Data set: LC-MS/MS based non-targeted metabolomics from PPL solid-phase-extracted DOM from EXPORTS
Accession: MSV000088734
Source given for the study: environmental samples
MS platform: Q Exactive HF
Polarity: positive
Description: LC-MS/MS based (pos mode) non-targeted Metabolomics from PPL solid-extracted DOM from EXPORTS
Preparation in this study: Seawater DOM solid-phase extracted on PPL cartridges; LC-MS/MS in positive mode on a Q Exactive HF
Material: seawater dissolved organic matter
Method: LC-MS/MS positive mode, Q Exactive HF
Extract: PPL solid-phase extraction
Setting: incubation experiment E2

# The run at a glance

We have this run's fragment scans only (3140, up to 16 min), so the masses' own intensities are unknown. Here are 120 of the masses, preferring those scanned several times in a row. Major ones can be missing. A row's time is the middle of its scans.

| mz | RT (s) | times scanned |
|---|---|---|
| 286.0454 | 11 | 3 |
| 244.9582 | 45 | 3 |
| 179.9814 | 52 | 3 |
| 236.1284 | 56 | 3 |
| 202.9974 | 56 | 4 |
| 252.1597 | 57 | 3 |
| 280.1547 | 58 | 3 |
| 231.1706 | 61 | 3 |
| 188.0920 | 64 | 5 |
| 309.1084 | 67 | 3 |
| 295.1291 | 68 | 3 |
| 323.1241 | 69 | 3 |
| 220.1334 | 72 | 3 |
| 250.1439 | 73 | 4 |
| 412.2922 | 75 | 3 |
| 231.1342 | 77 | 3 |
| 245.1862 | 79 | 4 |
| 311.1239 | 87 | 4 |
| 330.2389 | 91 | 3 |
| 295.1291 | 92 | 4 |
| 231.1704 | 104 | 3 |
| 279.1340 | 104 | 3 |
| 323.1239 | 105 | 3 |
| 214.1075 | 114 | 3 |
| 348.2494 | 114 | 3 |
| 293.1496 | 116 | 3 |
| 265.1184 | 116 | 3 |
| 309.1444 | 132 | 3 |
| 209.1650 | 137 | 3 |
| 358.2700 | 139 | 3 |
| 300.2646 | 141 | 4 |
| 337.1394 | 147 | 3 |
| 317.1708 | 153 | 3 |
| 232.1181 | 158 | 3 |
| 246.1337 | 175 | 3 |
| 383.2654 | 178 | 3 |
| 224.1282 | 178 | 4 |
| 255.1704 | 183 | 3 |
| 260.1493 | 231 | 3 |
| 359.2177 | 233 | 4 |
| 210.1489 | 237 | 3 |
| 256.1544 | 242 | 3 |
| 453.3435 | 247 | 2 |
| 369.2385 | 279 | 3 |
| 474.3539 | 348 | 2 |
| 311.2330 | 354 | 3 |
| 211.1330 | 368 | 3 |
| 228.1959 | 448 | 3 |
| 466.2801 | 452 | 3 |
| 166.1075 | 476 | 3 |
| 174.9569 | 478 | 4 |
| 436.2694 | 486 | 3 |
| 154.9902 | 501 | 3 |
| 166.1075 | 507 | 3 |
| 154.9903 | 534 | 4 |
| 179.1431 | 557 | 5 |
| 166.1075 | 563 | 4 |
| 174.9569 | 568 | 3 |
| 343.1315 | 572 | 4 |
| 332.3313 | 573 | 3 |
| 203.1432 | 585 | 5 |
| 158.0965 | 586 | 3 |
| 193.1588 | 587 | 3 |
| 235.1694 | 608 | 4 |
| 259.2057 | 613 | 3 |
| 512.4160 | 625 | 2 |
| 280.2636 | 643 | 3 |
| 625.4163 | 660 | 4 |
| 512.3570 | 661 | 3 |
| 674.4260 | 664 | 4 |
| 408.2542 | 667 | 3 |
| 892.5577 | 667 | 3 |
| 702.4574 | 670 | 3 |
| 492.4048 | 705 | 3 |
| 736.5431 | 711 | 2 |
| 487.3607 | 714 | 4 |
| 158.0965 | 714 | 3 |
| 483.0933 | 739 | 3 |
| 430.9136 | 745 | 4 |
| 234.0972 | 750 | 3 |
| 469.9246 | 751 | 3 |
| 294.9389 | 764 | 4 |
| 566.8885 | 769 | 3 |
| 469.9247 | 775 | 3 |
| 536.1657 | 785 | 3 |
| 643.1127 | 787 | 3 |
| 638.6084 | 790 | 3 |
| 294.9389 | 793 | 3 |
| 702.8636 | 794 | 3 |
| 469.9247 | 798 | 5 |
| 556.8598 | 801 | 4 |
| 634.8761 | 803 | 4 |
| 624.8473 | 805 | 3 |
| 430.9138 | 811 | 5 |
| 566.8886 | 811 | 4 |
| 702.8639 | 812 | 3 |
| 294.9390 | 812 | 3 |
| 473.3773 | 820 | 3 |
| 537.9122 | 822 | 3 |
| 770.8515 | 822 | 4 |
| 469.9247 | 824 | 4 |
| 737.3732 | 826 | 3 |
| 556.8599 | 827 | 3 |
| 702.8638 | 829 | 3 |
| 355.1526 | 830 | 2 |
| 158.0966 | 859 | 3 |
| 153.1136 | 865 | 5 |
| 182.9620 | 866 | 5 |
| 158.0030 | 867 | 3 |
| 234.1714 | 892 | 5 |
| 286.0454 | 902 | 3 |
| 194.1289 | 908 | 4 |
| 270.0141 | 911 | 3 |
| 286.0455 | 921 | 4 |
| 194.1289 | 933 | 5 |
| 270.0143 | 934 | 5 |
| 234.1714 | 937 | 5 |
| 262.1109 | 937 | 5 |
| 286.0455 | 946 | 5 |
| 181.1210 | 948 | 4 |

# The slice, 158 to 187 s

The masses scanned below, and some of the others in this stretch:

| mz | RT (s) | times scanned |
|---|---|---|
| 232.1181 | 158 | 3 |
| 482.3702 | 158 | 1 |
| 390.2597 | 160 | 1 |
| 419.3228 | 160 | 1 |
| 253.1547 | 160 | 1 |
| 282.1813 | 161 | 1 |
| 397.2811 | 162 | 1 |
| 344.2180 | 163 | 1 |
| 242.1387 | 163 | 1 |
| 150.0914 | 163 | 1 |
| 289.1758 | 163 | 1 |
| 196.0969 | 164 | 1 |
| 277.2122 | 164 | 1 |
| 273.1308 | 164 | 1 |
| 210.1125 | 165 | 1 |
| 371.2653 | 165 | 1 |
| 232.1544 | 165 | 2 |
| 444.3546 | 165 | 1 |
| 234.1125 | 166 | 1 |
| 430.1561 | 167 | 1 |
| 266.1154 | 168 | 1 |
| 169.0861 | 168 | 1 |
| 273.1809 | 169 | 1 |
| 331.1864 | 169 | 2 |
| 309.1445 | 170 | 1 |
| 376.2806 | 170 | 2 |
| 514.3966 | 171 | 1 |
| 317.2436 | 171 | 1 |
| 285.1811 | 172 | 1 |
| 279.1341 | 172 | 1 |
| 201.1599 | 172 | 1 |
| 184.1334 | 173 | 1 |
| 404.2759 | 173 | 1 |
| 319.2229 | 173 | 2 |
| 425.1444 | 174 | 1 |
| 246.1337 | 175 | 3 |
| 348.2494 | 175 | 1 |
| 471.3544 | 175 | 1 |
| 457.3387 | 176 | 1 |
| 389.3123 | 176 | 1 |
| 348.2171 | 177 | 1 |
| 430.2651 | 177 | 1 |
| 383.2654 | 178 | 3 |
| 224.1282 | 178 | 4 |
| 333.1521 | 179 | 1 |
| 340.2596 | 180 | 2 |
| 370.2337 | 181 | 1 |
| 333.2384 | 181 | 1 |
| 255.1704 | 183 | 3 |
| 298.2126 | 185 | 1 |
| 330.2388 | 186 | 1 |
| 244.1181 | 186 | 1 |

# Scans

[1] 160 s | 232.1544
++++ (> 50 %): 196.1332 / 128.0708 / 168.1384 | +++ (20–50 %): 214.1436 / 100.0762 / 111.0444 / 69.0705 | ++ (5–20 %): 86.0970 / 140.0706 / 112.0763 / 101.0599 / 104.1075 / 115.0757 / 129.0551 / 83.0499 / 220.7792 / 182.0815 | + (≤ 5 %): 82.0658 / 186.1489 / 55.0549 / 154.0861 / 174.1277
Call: Composition C11H22NO4+; not identified further. Estimated probability 1.00.
Annotated peaks:
  m/z 214.1436 C11H20NO3+ (H2O lost)
  m/z 196.1332 C11H18NO2+ (2 H2O lost)
  m/z 186.1489 C10H20NO2+ (CH2O2 lost)
  m/z 168.1384 C10H18NO+ (CH2O2 + H2O lost)
  m/z 154.0861 C8H12NO2+
  m/z 129.0551 C6H9O3+ (C5H13NO lost)
  m/z 128.0708 C6H10NO2+ (C5H12O2 lost)
  m/z 115.0757 C6H11O2+ (C5H11NO2 lost)
  m/z 112.0763 C6H10NO+ (C5H12O3 lost)
  m/z 111.0444 C6H7O2+
  m/z 104.1075 C5H14NO+ (C6H8O3 lost)
  m/z 101.0599 C5H9O2+ (C6H13NO2 lost)
  m/z 100.0762 C5H10NO+ (C6H12O3 lost)
  m/z 86.0970 C5H12N+ (C6H10O4 lost)
  m/z 83.0499 C5H7O+ (C6H15NO3 lost)
  m/z 82.0658 C5H8N+ (C6H14O4 lost)
  m/z 69.0705 C5H9+ (C6H13NO4 lost)
  m/z 55.0549 C4H7+ (C7H15NO4 lost)

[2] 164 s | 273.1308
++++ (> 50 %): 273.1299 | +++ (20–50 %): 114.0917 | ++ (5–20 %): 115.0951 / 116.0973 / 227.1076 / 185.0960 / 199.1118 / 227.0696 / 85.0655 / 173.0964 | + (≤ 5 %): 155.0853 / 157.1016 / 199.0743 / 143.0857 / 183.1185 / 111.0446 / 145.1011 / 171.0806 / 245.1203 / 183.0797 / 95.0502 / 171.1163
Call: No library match. No confident formula. Low-mass fragments fit 173.0964 C12H13O+, 171.0806 C12H11O+, 157.1016 C12H13+, 143.0857 C11H11+, 114.0917 C6H12NO+, 85.0655 C5H9O+.

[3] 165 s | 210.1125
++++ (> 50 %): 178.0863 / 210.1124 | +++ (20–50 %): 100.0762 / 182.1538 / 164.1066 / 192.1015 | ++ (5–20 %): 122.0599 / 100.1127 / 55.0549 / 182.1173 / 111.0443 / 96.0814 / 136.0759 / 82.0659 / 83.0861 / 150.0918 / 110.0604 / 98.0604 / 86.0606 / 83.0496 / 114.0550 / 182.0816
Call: Composition C11H16NO3+; not identified further. Estimated probability 1.00.
Annotated peaks:
  m/z 210.1124 C11H16NO3+ (precursor)
  m/z 182.1173 C10H16NO2+ (CO lost)
  m/z 182.0816 C9H12NO3+ (C2H4 lost)
  m/z 178.0863 C10H12NO2+ (CH4O lost)
  m/z 164.1066 C10H14NO+ (CH2O2 lost)
  m/z 150.0918 C9H12NO+ (C2H4O2 lost)
  m/z 136.0759 C8H10NO+ (C3H6O2 lost)
  m/z 122.0599 C7H8NO+ (C4H8O2 lost)
  m/z 114.0550 C5H8NO2+ (C6H8O lost)
  m/z 111.0443 C6H7O2+ (C5H9NO lost)
  m/z 110.0604 C6H8NO+ (C5H8O2 lost)
  m/z 100.0762 C5H10NO+ (C6H6O2 lost)
  m/z 98.0604 C5H8NO+ (C6H8O2 lost)
  m/z 96.0814 C6H10N+ (C5H6O3 lost)
  m/z 86.0606 C4H8NO+ (C7H8O2 lost)
  m/z 83.0861 C6H11+ (C5H5NO3 lost)
  m/z 83.0496 C5H7O+ (C6H9NO2 lost)
  m/z 82.0659 C5H8N+ (C6H8O3 lost)
  m/z 55.0549 C4H7+ (C7H9NO3 lost)

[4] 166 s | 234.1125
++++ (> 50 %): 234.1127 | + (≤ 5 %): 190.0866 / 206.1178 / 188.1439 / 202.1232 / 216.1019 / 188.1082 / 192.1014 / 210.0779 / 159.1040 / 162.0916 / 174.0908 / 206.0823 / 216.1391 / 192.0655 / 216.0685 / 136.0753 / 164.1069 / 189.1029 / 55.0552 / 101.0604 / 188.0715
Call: Composition C13H16NO3+; not identified further. Estimated probability 1.00.
Annotated peaks:
  m/z 234.1127 C13H16NO3+ (precursor)
  m/z 216.1019 C13H14NO2+ (H2O lost)
  m/z 206.1178 C12H16NO2+ (CO lost)
  m/z 206.0823 C11H12NO3+ (C2H4 lost)
  m/z 192.0655 C10H10NO3+ (C3H6 lost)
  m/z 190.0866 C11H12NO2+ (C2H4O lost)
  m/z 188.1082 C12H14NO+ (CH2O2 lost)
  m/z 188.0715 C11H10NO2+ (C2H6O lost)
  m/z 164.1069 C10H14NO+ (C3H2O2 lost)
  m/z 162.0916 C10H12NO+ (C3H4O2 lost)
  m/z 159.1040 C11H13N+•
  m/z 136.0753 C8H10NO+ (C5H6O2 lost)
  m/z 101.0604 C5H9O2+ (C8H7NO lost)
  m/z 55.0552 C4H7+ (C9H9NO3 lost)

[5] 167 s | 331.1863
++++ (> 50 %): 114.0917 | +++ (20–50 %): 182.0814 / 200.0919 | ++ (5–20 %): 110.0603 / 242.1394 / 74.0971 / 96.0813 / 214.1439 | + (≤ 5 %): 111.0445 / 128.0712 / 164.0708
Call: [M+H]+ of C15H26N2O6; a weak lead is O=C(O)CCCNC(=O)CCCCCC(=O)NCCCC(=O)O or something close to it. Estimated probability 0.51.
Annotated peaks:
  m/z 242.1394 C12H20NO4+ (C3H7NO2 lost)
  m/z 214.1439 C11H20NO3+ (C4H7NO3 lost)
  m/z 200.0919 C9H14NO4+ (C6H13NO2 lost)
  m/z 182.0814 C9H12NO3+ (C6H15NO3 lost)
  m/z 128.0712 C6H10NO2+
  m/z 114.0917 C6H12NO+
  m/z 111.0445 C6H7O2+
  m/z 110.0603 C6H8NO+
  m/z 96.0813 C6H10N+
  m/z 74.0971 C4H12N+

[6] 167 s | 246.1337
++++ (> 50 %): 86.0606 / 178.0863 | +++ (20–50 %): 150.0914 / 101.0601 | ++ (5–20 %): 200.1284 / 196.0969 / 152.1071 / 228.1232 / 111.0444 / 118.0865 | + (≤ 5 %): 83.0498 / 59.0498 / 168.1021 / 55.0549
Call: Composition C11H20NO5+; not identified further. Estimated probability 1.00.
Annotated peaks:
  m/z 228.1232 C11H18NO4+ (H2O lost)
  m/z 200.1284 C10H18NO3+ (CH2O2 lost)
  m/z 196.0969 C10H14NO3+
  m/z 178.0863 C10H12NO2+
  m/z 152.1071 C9H14NO+ (C2H6O4 lost)
  m/z 150.0914 C9H12NO+
  m/z 118.0865 C5H12NO2+ (C6H8O3 lost)
  m/z 111.0444 C6H7O2+ (C5H13NO3 lost)
  m/z 101.0601 C5H9O2+ (C6H11NO3 lost)
  m/z 86.0606 C4H8NO+ (C7H12O4 lost)
  m/z 83.0498 C5H7O+ (C6H13NO4 lost)

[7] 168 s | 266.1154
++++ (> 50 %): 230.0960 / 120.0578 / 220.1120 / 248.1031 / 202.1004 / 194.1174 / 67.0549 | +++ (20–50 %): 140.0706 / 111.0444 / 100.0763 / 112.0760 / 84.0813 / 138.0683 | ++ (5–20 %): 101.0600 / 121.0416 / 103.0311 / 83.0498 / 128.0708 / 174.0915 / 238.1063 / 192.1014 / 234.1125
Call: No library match. No confident formula. Neutral losses: 2 H2O to 230.0960, CH2O2 + H2O to 202.1004, C6H10O4 to 120.0578. Low-mass fragments fit 174.0915 C11H12NO+, 128.0708 C6H10NO2+, 112.0760 C6H10NO+, 111.0444 C6H7O2+, 101.0600 C5H9O2+, 100.0763 C5H10NO+, 84.0813 C5H10N+, 83.0498 C5H7O+, 67.0549 C5H7+. Commonly read as 84.0813 (lysine or pipecolate immonium), though other structures fit.

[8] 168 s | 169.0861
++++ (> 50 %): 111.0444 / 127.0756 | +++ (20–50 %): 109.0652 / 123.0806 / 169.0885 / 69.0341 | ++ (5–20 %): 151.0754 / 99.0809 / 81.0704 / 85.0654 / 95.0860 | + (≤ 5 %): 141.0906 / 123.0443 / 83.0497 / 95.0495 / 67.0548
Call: Composition C9H13O3+; not identified further. Estimated probability 1.00.
Annotated peaks:
  m/z 169.0885 C9H13O3+ (precursor)
  m/z 151.0754 C9H11O2+ (H2O lost)
  m/z 141.0906 C8H13O2+ (CO lost)
  m/z 127.0756 C7H11O2+ (C2H2O lost)
  m/z 123.0806 C8H11O+ (CH2O2 lost)
  m/z 123.0443 C7H7O2+ (C2H6O lost)
  m/z 111.0444 C6H7O2+ (C3H6O lost)
  m/z 109.0652 C7H9O+ (C2H4O2 lost)
  m/z 99.0809 C6H11O+ (C3H2O2 lost)
  m/z 95.0860 C7H11+ (C2H2O3 lost)
  m/z 85.0654 C5H9O+ (C4H4O2 lost)
  m/z 83.0497 C5H7O+ (C4H6O2 lost)
  m/z 81.0704 C6H9+ (C3H4O3 lost)
  m/z 69.0341 C4H5O+ (C5H8O2 lost)
Ranked candidates for C9H12O3 [M+H]+:
  0.18 3-methyl-2-(3-oxobutyl)-2H-furan-5-one, CC(=O)CCC1OC(=O)C=C1C
  0.04 Epoxyoxophorone, CC1(C)CC(=O)C2OC2(C)C1=O
  0.03 2-(3-oxobutyl)cyclopentane-1,3-dione, CC(=O)CCC1C(=O)CCC1=O
  0.03 CC(=O)CCC1=C(C)COC1=O (in silico)
  0.72 none of these

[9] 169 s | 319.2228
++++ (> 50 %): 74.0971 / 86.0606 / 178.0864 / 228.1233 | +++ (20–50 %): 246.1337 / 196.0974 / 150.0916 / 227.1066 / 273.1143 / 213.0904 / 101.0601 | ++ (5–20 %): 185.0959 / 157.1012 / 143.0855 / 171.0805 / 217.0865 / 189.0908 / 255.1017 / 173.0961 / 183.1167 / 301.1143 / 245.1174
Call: Ion formula probably C15H31N2O5+. This spectrum alone may not be enough to confirm it.

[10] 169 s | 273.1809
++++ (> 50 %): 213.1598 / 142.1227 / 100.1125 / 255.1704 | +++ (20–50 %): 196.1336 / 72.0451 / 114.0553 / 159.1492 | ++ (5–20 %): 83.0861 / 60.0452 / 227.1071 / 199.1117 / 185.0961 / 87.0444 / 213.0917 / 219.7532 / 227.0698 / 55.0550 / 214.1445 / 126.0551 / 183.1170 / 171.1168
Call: C13H25N2O4+; most likely C13H24N2O4 as [M+H]+. No structure assigned. Estimated probability 0.96.
Annotated peaks:
  m/z 255.1704 C13H23N2O3+ (H2O lost)
  m/z 214.1445 C11H20NO3+ (C2H5NO lost)
  m/z 213.1598 C11H21N2O2+ (C2H4O2 lost)
  m/z 196.1336 C11H18NO2+ (C2H7NO2 lost)
  m/z 159.1492 C8H19N2O+ (C5H6O3 lost)
  m/z 142.1227 C8H16NO+ (C5H9NO3 lost)
  m/z 126.0551 C6H8NO2+ (C7H17NO2 lost)
  m/z 114.0553 C5H8NO2+ (C8H17NO2 lost)
  m/z 100.1125 C6H14N+ (C7H11NO4 lost)
  m/z 87.0444 C4H7O2+ (C9H18N2O2 lost)
  m/z 83.0861 C6H11+ (C7H14N2O4 lost)
  m/z 72.0451 C3H6NO+
  m/z 60.0452 C2H6NO+
  m/z 55.0550 C4H7+
Ranked candidates for C13H24N2O4 [M+H]+:
  0.10 CC(=O)NCCCCCCNC(=O)CCCC(=O)O (in silico)
  0.90 none of these

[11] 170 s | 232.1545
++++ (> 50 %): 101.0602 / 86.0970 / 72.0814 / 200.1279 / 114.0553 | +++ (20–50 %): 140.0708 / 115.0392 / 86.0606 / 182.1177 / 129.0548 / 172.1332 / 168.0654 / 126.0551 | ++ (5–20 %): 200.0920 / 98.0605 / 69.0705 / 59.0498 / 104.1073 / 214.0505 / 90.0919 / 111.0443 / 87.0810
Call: Composition C11H22NO4+; not identified further. Estimated probability 1.00.
Annotated peaks:
  m/z 200.1279 C10H18NO3+ (CH4O lost)
  m/z 182.1177 C10H16NO2+
  m/z 172.1332 C9H18NO2+ (C2H4O2 lost)
  m/z 129.0548 C6H9O3+ (C5H13NO lost)
  m/z 126.0551 C6H8NO2+
  m/z 115.0392 C5H7O3+ (C6H15NO lost)
  m/z 114.0553 C5H8NO2+ (C6H14O2 lost)
  m/z 111.0443 C6H7O2+
  m/z 104.1073 C5H14NO+ (C6H8O3 lost)
  m/z 101.0602 C5H9O2+ (C6H13NO2 lost)
  m/z 98.0605 C5H8NO+ (C6H14O3 lost)
  m/z 90.0919 C4H12NO+ (C7H10O3 lost)
  m/z 87.0810 C5H11O+ (C6H11NO3 lost)
  m/z 86.0970 C5H12N+ (C6H10O4 lost)
  m/z 86.0606 C4H8NO+ (C7H14O3 lost)
  m/z 72.0814 C4H10N+ (C7H12O4 lost)
  m/z 69.0705 C5H9+ (C6H13NO4 lost)
  m/z 59.0498 C3H7O+ (C8H15NO3 lost)

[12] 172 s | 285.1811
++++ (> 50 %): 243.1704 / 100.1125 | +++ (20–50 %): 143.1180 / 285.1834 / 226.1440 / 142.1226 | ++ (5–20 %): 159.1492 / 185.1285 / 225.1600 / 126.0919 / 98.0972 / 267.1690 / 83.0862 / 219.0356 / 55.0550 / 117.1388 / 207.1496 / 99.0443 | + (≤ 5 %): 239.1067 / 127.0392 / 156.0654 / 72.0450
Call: C14H25N2O4+; most likely C14H24N2O4 as [M+H]+. No structure assigned. Estimated probability 0.86.
Annotated peaks:
  m/z 285.1834 C14H25N2O4+ (precursor)
  m/z 243.1704 C12H23N2O3+ (C2H2O lost)
  m/z 226.1440 C12H20NO3+ (C2H5NO lost)
  m/z 225.1600 C12H21N2O2+ (C2H4O2 lost)
  m/z 207.1496 C12H19N2O+ (C2H6O3 lost)
  m/z 185.1285 C9H17N2O2+ (C5H8O2 lost)
  m/z 159.1492 C8H19N2O+ (C6H6O3 lost)
  m/z 156.0654 C7H10NO3+ (C7H15NO lost)
  m/z 143.1180 C7H15N2O+ (C7H10O3 lost)
  m/z 142.1226 C8H16NO+ (C6H9NO3 lost)
  m/z 127.0392 C6H7O3+ (C8H18N2O lost)
  m/z 126.0919 C7H12NO+ (C7H13NO3 lost)
  m/z 117.1388 C6H17N2+ (C8H8O4 lost)
  m/z 100.1125 C6H14N+ (C8H11NO4 lost)
  m/z 99.0443 C5H7O2+ (C9H18N2O2 lost)
  m/z 98.0972 C6H12N+ (C8H13NO4 lost)
  m/z 83.0862 C6H11+
  m/z 72.0450 C3H6NO+
  m/z 55.0550 C4H7+

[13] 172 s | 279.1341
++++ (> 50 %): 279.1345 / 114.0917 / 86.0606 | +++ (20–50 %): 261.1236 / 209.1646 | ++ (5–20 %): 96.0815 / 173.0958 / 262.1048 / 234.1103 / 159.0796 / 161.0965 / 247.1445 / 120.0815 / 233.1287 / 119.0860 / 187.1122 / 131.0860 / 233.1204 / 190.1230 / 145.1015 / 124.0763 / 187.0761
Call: Composition C14H19N2O4+; not identified further. Estimated probability 0.91.
Annotated peaks:
  m/z 279.1345 C14H19N2O4+ (precursor)
  m/z 261.1236 C14H17N2O3+ (H2O lost)
  m/z 233.1287 C13H17N2O2+ (CH2O2 lost)
  m/z 190.1230 C12H16NO+ (C2H3NO3 lost)
  m/z 187.1122 C13H15O+ (CH4N2O3 lost)
  m/z 187.0761 C12H11O2+ (C2H8N2O2 lost)
  m/z 173.0958 C12H13O+ (C2H6N2O3 lost)
  m/z 161.0965 C11H13O+ (C3H6N2O3 lost)
  m/z 145.1015 C11H13+ (C3H6N2O4 lost)
  m/z 131.0860 C10H11+ (C4H8N2O4 lost)
  m/z 124.0763 C7H10NO+ (C7H9NO3 lost)
  m/z 120.0815 C8H10N+ (C6H9NO4 lost)
  m/z 119.0860 C9H11+ (C5H8N2O4 lost)
  m/z 114.0917 C6H12NO+ (C8H7NO3 lost)
  m/z 96.0815 C6H10N+ (C8H9NO4 lost)
  m/z 86.0606 C4H8NO+ (C10H11NO3 lost)

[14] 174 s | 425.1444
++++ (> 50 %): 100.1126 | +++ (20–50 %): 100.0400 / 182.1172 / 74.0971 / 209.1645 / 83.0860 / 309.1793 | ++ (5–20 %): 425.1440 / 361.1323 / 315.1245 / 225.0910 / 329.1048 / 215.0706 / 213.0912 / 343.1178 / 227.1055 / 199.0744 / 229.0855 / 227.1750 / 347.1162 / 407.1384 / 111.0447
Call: Ion formula probably C20H25O10+. This ion alone may not settle the call.

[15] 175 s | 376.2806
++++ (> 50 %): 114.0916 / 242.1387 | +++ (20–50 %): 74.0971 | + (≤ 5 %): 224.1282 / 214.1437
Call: Ion formula probably C18H38N3O5+. This ion alone may not settle the call. Estimated probability 0.65.
Annotated peaks:
  m/z 114.0916 C6H12NO+
  m/z 74.0971 C4H12N+

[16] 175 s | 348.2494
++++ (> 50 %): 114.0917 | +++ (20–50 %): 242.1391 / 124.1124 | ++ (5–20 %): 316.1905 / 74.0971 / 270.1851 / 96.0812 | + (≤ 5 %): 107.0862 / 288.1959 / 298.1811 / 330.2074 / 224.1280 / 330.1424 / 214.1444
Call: Ion formula probably C16H34N3O5+. This ion alone may not settle the call. Estimated probability 0.69.
Annotated peaks:
  m/z 124.1124 C8H14N+
  m/z 114.0917 C6H12NO+
  m/z 107.0862 C8H11+
  m/z 96.0812 C6H10N+
  m/z 74.0971 C4H12N+

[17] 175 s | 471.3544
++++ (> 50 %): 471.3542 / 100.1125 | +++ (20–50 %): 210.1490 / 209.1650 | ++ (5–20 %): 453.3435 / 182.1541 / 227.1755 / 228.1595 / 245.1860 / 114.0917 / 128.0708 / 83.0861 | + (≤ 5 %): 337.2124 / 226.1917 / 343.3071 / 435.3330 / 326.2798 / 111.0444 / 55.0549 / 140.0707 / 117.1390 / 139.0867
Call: [M+H]+ of C24H46N4O5; a weak lead is NCCCCCCNC(=O)CCCCC(=O)NCCCCCCNC(=O)CCCCC(=O)O or something close to it. Estimated probability 0.52.
Annotated peaks:
  m/z 471.3542 C24H47N4O5+ (precursor)
  m/z 343.3071 C18H39N4O2+ (C6H8O3 lost)
  m/z 245.1860 C12H25N2O3+
  m/z 228.1595 C12H22NO3+
  m/z 227.1755 C12H23N2O2+
  m/z 226.1917 C12H24N3O+
  m/z 210.1490 C12H20NO2+
  m/z 209.1650 C12H21N2O+
  m/z 182.1541 C11H20NO+
  m/z 128.0708 C6H10NO2+
  m/z 114.0917 C6H12NO+
  m/z 111.0444 C6H7O2+
  m/z 100.1125 C6H14N+
  m/z 83.0861 C6H11+
Ranked candidates for C24H46N4O5 [M+H]+:
  0.40 NCCCCCCNC(=O)CCCCC(=O)NCCCCCCNC(=O)CCCCC(=O)O
  0.60 none of these

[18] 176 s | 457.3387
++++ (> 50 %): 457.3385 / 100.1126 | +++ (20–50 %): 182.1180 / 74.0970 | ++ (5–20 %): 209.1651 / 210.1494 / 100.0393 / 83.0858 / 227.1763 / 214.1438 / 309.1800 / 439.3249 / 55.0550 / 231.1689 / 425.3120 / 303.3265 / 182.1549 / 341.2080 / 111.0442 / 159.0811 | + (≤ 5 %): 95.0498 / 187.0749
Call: C23H45N4O5+; most likely C23H44N4O5 as [M+H]+. No structure assigned. Estimated probability 0.94.
Annotated peaks:
  m/z 457.3385 C23H45N4O5+ (precursor)
  m/z 341.2080 C17H29N2O5+ (C6H16N2 lost)
  m/z 227.1763 C12H23N2O2+
  m/z 214.1438 C11H20NO3+
  m/z 210.1494 C12H20NO2+
  m/z 209.1651 C12H21N2O+
  m/z 182.1549 C11H20NO+
  m/z 182.1180 C10H16NO2+
  m/z 159.0811 C11H11O+
  m/z 111.0442 C6H7O2+
  m/z 100.1126 C6H14N+
  m/z 100.0393 C4H6NO2+
  m/z 95.0498 C6H7O+
  m/z 83.0858 C6H11+
  m/z 74.0970 C4H12N+
  m/z 55.0550 C4H7+
Ranked candidates for C23H44N4O5 [M+H]+:
  0.16 COC(=O)CCC(=O)NCCCCCCNC(=O)CCCCC(=O)NCCCCCCN (in silico)
  0.84 none of these

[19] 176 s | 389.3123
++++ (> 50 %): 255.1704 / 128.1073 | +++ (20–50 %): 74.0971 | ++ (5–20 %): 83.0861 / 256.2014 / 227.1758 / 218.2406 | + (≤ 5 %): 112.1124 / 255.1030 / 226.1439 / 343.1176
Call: Ion formula probably C19H41N4O4+. This ion alone may not settle the call. Some main peaks are unassigned, so the spectrum may be mixed.

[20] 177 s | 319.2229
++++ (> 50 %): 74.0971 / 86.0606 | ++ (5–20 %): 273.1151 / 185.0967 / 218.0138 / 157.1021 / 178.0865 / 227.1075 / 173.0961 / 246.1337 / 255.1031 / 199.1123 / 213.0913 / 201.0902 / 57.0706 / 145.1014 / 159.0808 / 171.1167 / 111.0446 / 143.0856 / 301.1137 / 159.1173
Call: Ion formula probably C15H31N2O5+. This ion alone may not settle the call. Estimated probability 0.58.
Annotated peaks:
  m/z 246.1337 C11H20NO5+ (C4H11N lost)
  m/z 173.0961 C12H13O+
  m/z 171.1167 C13H15+
  m/z 159.1173 C12H15+
  m/z 159.0808 C11H11O+
  m/z 157.1021 C12H13+
  m/z 145.1014 C11H13+
  m/z 143.0856 C11H11+
  m/z 111.0446 C6H7O2+
  m/z 86.0606 C4H8NO+
  m/z 74.0971 C4H12N+
  m/z 57.0706 C4H9+

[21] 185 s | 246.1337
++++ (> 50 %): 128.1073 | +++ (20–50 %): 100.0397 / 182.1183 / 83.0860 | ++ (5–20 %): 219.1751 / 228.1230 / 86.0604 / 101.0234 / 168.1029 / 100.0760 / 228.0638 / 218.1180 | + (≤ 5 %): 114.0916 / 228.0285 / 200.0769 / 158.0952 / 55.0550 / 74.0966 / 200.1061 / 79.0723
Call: C11H20NO5+; most likely C11H19NO5 as [M+H]+. No structure assigned. Estimated probability 0.97.
Annotated peaks:
  m/z 228.1230 C11H18NO4+ (H2O lost)
  m/z 182.1183 C10H16NO2+ (CH2O2 + H2O lost)
  m/z 168.1029 C9H14NO2+ (C2H6O3 lost)
  m/z 128.1073 C7H14NO+ (C4H6O4 lost)
  m/z 114.0916 C6H12NO+ (C5H8O4 lost)
  m/z 101.0234 C4H5O3+ (C7H15NO2 lost)
  m/z 100.0760 C5H10NO+ (C6H10O4 lost)
  m/z 100.0397 C4H6NO2+ (C7H14O3 lost)
  m/z 86.0604 C4H8NO+ (C7H12O4 lost)
  m/z 83.0860 C6H11+ (C5H9NO5 lost)
  m/z 55.0550 C4H7+ (C7H13NO5 lost)
Ranked candidates for C11H19NO5 [M+H]+:
  0.13 6-(3-carboxypropanoylamino)-2-methylhexanoic acid, CC(CCCCNC(=O)CCC(=O)O)C(=O)O
  0.04 O=C(O)CCCCCCNC(=O)CCC(=O)O (in silico)
  0.83 none of these

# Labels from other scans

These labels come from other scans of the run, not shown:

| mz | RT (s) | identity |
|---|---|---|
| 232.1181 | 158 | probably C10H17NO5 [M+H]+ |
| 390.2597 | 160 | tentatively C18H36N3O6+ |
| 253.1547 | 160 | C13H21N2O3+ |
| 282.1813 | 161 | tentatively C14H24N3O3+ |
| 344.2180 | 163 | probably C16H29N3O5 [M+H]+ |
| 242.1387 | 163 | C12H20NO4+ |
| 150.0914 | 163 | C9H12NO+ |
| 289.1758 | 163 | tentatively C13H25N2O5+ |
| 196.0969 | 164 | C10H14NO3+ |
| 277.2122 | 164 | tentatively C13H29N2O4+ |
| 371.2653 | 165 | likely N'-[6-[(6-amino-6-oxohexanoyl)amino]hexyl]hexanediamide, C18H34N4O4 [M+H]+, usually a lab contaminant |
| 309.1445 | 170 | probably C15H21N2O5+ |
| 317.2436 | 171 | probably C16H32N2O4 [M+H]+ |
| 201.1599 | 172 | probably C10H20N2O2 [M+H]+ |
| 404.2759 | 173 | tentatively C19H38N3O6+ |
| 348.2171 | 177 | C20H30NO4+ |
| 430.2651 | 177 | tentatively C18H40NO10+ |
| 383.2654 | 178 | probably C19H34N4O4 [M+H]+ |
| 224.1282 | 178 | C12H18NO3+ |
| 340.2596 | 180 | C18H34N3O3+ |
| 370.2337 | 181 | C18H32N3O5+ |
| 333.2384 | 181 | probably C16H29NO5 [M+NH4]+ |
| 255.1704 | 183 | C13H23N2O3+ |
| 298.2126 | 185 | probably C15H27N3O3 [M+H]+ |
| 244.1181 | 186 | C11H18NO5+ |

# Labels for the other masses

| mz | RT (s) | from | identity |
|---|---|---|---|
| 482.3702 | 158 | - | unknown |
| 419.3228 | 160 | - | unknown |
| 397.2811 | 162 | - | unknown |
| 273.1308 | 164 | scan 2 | unknown |
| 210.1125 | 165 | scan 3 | C11H16NO3+ |
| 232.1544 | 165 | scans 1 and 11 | C11H22NO4+ |
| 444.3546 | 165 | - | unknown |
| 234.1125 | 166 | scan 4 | C13H16NO3+ |
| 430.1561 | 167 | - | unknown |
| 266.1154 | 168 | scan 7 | unknown |
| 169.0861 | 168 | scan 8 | C9H13O3+ |
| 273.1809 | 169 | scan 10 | probably C13H24N2O4 [M+H]+ |
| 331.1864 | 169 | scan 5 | tentatively O=C(O)CCCNC(=O)CCCCCC(=O)NCCCC(=O)O or an isomer, C15H26N2O6 [M+H]+ |
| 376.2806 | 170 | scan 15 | tentatively C18H38N3O5+ |
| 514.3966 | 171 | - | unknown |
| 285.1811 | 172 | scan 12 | probably C14H24N2O4 [M+H]+ |
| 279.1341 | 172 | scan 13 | C14H19N2O4+ |
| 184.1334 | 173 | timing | probably [M+H-NH3]+ of the molecule that gives 201.1599 (C10H20N2O2) |
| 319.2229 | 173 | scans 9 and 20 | tentatively C15H31N2O5+ |
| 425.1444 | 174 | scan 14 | tentatively C20H25O10+ |
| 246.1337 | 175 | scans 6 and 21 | probably C11H19NO5 [M+H]+ |
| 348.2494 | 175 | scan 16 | tentatively C16H34N3O5+ |
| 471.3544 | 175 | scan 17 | tentatively NCCCCCCNC(=O)CCCCC(=O)NCCCCCCNC(=O)CCCCC(=O)O or an isomer, C24H46N4O5 [M+H]+, usually a lab contaminant |
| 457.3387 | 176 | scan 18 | probably C23H44N4O5 [M+H]+ |
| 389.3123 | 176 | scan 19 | tentatively C19H41N4O4+ (the spectrum may be mixed) |
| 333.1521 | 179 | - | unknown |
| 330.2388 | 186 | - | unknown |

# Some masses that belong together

- At 172 s, 2 masses probably come from one molecule, C10H20N2O2: 201.1599 [M+H]+ and 184.1334 [M+H-NH3]+.